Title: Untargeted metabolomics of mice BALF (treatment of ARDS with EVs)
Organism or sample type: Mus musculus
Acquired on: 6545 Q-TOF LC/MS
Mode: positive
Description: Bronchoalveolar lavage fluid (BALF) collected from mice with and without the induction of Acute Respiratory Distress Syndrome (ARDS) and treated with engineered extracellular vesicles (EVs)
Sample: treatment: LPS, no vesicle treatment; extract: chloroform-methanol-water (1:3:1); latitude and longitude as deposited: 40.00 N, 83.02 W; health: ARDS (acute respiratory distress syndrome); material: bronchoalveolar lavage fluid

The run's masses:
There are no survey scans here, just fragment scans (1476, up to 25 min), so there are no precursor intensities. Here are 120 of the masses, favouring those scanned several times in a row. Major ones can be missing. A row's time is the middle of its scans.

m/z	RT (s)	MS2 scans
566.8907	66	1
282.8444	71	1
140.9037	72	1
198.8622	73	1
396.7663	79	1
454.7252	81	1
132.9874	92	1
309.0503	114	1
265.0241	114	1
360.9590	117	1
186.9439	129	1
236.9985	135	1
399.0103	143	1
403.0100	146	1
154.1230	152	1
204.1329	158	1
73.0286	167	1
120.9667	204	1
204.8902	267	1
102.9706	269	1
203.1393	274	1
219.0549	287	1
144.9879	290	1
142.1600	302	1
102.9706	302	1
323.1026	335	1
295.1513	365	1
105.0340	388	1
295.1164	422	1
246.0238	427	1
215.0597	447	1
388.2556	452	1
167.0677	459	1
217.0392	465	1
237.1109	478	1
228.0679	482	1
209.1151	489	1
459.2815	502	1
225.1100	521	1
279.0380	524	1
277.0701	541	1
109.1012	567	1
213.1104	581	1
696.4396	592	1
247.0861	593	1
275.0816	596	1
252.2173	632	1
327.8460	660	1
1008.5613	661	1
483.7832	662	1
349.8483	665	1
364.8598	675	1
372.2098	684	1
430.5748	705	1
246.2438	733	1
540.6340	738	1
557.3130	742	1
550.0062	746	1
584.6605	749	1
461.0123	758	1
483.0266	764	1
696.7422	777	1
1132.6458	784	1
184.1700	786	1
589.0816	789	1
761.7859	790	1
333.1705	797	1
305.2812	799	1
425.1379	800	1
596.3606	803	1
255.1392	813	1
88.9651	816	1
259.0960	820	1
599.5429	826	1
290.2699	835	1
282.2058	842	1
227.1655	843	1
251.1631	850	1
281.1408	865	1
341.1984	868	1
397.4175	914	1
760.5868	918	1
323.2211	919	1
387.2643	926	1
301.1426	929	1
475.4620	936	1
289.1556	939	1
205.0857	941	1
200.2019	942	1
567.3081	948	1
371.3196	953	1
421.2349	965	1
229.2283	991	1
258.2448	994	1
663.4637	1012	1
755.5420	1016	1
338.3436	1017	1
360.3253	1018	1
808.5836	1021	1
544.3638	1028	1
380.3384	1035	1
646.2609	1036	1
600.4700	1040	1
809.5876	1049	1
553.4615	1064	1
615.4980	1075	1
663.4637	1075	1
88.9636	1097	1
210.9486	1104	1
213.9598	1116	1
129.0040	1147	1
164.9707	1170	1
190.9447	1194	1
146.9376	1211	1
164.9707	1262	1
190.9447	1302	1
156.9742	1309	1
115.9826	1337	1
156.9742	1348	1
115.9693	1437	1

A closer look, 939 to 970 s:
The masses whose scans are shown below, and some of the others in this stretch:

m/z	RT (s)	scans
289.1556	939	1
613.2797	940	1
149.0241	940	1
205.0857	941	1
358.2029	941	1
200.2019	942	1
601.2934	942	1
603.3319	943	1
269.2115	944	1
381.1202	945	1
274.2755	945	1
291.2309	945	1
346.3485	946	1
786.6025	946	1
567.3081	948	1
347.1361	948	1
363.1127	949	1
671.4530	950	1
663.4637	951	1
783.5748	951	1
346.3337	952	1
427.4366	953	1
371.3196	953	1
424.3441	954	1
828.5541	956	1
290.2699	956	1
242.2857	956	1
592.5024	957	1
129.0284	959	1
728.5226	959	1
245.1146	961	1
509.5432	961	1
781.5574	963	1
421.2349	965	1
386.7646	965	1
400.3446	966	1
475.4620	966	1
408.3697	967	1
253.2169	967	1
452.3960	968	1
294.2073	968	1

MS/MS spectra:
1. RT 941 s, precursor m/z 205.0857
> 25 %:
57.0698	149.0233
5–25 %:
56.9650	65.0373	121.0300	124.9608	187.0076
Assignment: The ion is C12H13O3+. This scan alone may not settle the call.
Structure candidates for C12H14O4 [M+H-H2O]+, most likely first: Monobutyl phthalate, CCCCOC(=O)c1ccccc1C(=O)O: 0.11; none of these: 0.89
Assigned peaks: 57.0698 C4H9+; 149.0233 C8H5O3+

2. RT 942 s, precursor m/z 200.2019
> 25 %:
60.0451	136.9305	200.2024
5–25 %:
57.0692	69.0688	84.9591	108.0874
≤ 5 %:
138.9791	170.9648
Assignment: Ion C12H26NO+, likely [M+H]+ of C12H25NO; structure open. This scan alone may not settle the call.
Assigned peaks: 57.0692 C4H9+; 60.0451 C2H6NO+; 69.0688 C5H9+; 200.2024 precursor

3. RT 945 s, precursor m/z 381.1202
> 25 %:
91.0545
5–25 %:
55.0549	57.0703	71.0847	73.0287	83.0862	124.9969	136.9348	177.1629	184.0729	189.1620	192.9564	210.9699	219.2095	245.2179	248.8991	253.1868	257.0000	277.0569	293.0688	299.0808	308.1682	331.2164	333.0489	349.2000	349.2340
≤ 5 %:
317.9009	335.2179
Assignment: Not annotated.

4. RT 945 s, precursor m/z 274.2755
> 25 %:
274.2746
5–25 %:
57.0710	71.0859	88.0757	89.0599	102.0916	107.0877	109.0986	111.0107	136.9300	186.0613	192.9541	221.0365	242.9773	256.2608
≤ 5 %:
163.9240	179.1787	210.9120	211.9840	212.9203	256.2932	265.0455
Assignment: The ion is C16H36NO2+.

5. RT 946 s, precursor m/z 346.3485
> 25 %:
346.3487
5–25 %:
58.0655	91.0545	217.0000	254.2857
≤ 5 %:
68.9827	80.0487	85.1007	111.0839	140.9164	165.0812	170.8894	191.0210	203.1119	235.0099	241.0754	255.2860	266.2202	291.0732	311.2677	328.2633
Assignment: The ion is C24H44N+. Class: Benzene and substituted derivatives.
Assigned peaks: 58.0655 C3H8N+; 80.0487 C5H6N+; 85.1007 C6H13+; 91.0545 C7H7+; 254.2857 C17H36N+; 346.3487 precursor

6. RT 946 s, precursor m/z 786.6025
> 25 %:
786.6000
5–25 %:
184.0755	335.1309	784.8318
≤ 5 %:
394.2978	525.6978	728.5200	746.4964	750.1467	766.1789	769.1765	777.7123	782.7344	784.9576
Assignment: phosphatidylcholine; PC 36:2; C44H84NO8P; [M+H]+.
Assigned peaks: 184.0755 C12H10NO+; 394.2978 C23H40NO4+; 728.5200 C40H75NO8P+; 786.6000 precursor

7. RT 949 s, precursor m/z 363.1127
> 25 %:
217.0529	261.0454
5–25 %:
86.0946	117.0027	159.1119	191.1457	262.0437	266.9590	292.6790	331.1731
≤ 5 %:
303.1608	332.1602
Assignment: Tentative composition C18H20ClN2O4+. This scan alone may not settle the call. Much of the strong signal is not assigned to this ion.

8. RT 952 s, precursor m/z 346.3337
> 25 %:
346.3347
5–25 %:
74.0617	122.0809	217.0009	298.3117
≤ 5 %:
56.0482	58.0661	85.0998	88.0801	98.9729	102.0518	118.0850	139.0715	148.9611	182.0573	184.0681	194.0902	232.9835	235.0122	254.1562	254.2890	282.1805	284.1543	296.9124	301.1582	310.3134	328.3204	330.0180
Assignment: The ion is C20H44NO3+.
Assigned peaks: 56.0482 C3H6N+; 58.0661 C3H8N+; 122.0809 C4H12NO3+; 298.3117 C19H40NO+; 328.3204 C20H42NO2+; 346.3347 precursor

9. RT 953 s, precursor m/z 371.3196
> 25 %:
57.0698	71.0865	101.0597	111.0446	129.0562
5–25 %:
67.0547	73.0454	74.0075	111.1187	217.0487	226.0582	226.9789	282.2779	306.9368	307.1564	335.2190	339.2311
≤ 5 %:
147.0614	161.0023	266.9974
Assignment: The ion is C22H43O4+. This scan alone may not settle the call.
Assigned peaks: 57.0698 C4H9+; 67.0547 C5H7+; 71.0865 C5H11+; 101.0597 C5H9O2+; 111.0446 C6H7O2+

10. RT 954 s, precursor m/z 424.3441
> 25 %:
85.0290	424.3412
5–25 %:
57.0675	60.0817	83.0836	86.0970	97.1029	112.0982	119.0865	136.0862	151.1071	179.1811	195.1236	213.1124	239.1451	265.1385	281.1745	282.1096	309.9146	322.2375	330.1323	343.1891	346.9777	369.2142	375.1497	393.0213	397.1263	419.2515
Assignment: Lipid: CAR 18:2 (C25H45NO4, [M+H]+). Double-bond position and branching are not determined.
Assigned peaks: 60.0817 C3H10N+; 85.0290 C4H5O2+; 86.0970 C5H12N+; 119.0865 C9H11+; 179.1811 C13H23+; 213.1124 C11H17O4+; 281.1745 C16H25O4+; 322.2375 C19H32NO3+; 424.3412 precursor

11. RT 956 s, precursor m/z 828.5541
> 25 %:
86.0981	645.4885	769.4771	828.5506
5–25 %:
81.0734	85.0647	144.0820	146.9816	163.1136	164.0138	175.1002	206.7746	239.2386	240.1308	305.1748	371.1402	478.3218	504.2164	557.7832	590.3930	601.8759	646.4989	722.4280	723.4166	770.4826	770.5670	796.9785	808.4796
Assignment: Ion C46H80NNaO8P+, likely [M+Na]+ of C46H80NO8P; structure open. Class: Glycerophospholipids.
Assigned peaks: 85.0647 C5H9O+; 144.0820 C10H10N+; 146.9816 C2H5NaO4P+; 239.2386 C16H31O+; 504.2164 C24H36NNaO7P+; 769.4771 C43H71NaO8P+; 828.5506 precursor

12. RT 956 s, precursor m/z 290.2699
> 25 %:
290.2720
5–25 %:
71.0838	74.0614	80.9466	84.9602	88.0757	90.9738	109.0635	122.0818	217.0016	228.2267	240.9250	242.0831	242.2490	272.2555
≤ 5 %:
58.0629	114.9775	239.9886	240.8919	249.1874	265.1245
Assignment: Not annotated.

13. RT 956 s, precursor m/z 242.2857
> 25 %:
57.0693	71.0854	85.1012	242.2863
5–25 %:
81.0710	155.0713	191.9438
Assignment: The ion is C16H36N+.
Assigned peaks: 57.0693 C4H9+; 71.0854 C5H11+; 85.1012 C6H13+; 242.2863 precursor

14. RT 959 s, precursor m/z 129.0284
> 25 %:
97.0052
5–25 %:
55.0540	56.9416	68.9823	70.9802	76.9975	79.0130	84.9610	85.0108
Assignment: Reads as inorganic or metal-containing ion. This scan alone may not settle the call.

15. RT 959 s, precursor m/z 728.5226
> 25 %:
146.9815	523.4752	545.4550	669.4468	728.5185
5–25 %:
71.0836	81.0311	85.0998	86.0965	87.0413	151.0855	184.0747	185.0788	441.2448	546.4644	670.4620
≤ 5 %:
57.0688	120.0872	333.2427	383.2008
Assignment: Ion C38H76NNaO8P+, likely [M+Na]+ of C38H76NO8P; structure open. Class: Glycerophospholipids.
Assigned peaks: 57.0688 C4H9+; 81.0311 C3H6NaO+; 86.0965 C5H12N+; 146.9815 C2H5NaO4P+; 185.0788 C7H14NaO4+; 523.4752 C33H63O4+; 669.4468 C35H67NaO8P+; 728.5185 precursor

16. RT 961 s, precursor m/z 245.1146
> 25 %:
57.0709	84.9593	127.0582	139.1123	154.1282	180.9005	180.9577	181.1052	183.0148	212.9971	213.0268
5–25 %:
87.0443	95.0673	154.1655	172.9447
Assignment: Not annotated.

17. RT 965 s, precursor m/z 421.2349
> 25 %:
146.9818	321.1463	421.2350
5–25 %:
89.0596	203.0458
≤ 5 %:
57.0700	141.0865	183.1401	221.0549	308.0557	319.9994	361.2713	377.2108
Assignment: Ion C18H39NaO7P+, likely [M+Na]+ of C18H39O7P; structure open.
Structure candidates for C18H39O7P [M+Na]+, most likely first: Tri(butoxyethyl)phosphate, CCCCOCCOP(=O)(OCCOCCCC)OCCOCCCC: 0.17; none of these: 0.83
Assigned peaks: 57.0700 C4H9+; 89.0596 C4H9O2+; 146.9818 C2H5NaO4P+; 221.0549 C6H15NaO5P+; 321.1463 C12H27NaO6P+; 421.2350 precursor

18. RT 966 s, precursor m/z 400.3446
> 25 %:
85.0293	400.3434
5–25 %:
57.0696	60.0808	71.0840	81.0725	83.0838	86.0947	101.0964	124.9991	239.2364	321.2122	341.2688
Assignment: Lipid: CAR 16:0 (C23H45NO4, [M+H]+).
Assigned peaks: 57.0696 C4H9+; 60.0808 C3H10N+; 85.0293 C4H5O2+; 101.0964 C6H13O+; 239.2364 C16H31O+; 341.2688 C20H37O4+; 400.3434 precursor

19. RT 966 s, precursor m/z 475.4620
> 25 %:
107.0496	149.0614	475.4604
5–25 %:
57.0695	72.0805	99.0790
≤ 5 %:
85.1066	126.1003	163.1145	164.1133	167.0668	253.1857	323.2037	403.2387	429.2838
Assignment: Tentative composition C29H60N2NaO+. Another ion of the same compound would help confirm this.

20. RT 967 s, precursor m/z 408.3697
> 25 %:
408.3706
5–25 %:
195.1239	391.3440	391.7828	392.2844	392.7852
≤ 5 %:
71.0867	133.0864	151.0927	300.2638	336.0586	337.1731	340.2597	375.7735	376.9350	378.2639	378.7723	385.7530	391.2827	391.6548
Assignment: Ion C22H50NO5+, likely [M+NH4]+ of C22H46O5; structure open.
Structure candidates for C22H46O5 [M+NH4]+, most likely first: 2-[2-[2-(2-tetradecoxyethoxy)ethoxy]ethoxy]ethanol, CCCCCCCCCCCCCCOCCOCCOCCOCCO: 0.39; none of these: 0.61
Assigned peaks: 71.0867 C5H11+; 195.1239 C8H19O5+; 391.3440 C22H47O5+; 408.3706 precursor

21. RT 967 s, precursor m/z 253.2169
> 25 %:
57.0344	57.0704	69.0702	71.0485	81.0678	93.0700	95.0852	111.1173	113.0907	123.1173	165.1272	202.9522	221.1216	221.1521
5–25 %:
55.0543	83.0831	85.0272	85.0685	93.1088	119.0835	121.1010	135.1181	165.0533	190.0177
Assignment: Tentative composition C16H29O2+.
Assigned peaks: 55.0543 C4H7+; 57.0344 C3H5O+; 57.0704 C4H9+; 69.0702 C5H9+; 71.0485 C4H7O+; 85.0272 C4H5O2+; 93.0700 C7H9+; 95.0852 C7H11+; 111.1173 C8H15+; 121.1010 C9H13+; 123.1173 C9H15+; 135.1181 C10H15+; 165.1272 C11H17O+

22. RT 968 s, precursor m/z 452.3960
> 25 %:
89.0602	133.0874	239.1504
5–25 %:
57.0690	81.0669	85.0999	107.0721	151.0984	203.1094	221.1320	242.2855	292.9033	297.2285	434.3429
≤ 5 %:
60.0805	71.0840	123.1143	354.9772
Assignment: Tentative composition C24H54NO6+. This scan alone may not settle the call.
Structure candidates for C24H50O6 [M+NH4]+, most likely first: CCCCCCCCCCCCCCOCCOCCOCCOCCOCCO: 0.27; CCCCCCCOCCOCCOCCOCCOCCOCCCCCCC: 0.07; none of these: 0.66
Assigned peaks: 57.0690 C4H9+; 239.1504 C10H23O6+; 242.2855 C16H36N+

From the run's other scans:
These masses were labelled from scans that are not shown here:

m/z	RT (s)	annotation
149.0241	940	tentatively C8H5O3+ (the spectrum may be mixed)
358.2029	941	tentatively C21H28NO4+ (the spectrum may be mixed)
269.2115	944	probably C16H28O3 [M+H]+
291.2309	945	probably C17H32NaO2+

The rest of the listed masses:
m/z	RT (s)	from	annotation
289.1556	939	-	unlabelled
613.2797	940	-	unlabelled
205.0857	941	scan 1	probably C12H13O3+
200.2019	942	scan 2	probably C12H25NO [M+H]+
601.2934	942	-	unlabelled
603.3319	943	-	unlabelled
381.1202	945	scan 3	unlabelled
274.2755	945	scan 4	probably C16H36NO2+
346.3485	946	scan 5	C24H44N+
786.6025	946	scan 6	PC 36:2, C44H84NO8P [M+H]+
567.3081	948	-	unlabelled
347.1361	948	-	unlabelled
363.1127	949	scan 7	tentatively C18H20ClN2O4+ (the spectrum may be mixed)
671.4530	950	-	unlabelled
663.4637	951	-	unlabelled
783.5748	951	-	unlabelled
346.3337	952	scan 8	C20H44NO3+
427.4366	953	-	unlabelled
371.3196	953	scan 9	probably C22H43O4+
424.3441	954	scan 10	CAR 18:2, C25H45NO4 [M+H]+
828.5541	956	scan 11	probably C46H80NO8P [M+Na]+
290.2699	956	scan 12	unlabelled
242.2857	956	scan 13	C16H36N+
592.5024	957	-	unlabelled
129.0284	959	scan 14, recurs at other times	probably an inorganic or metal-containing ion (perhaps background, or a peak's tail)
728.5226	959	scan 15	probably C38H76NO8P [M+Na]+
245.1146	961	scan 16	unlabelled
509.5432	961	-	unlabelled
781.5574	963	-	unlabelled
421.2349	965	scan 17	probably C18H39O7P [M+Na]+
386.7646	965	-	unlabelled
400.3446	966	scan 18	CAR 16:0, C23H45NO4 [M+H]+
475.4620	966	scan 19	tentatively C29H60N2NaO+
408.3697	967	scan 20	probably C22H46O5 [M+NH4]+
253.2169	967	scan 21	tentatively C16H29O2+
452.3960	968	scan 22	tentatively C24H54NO6+
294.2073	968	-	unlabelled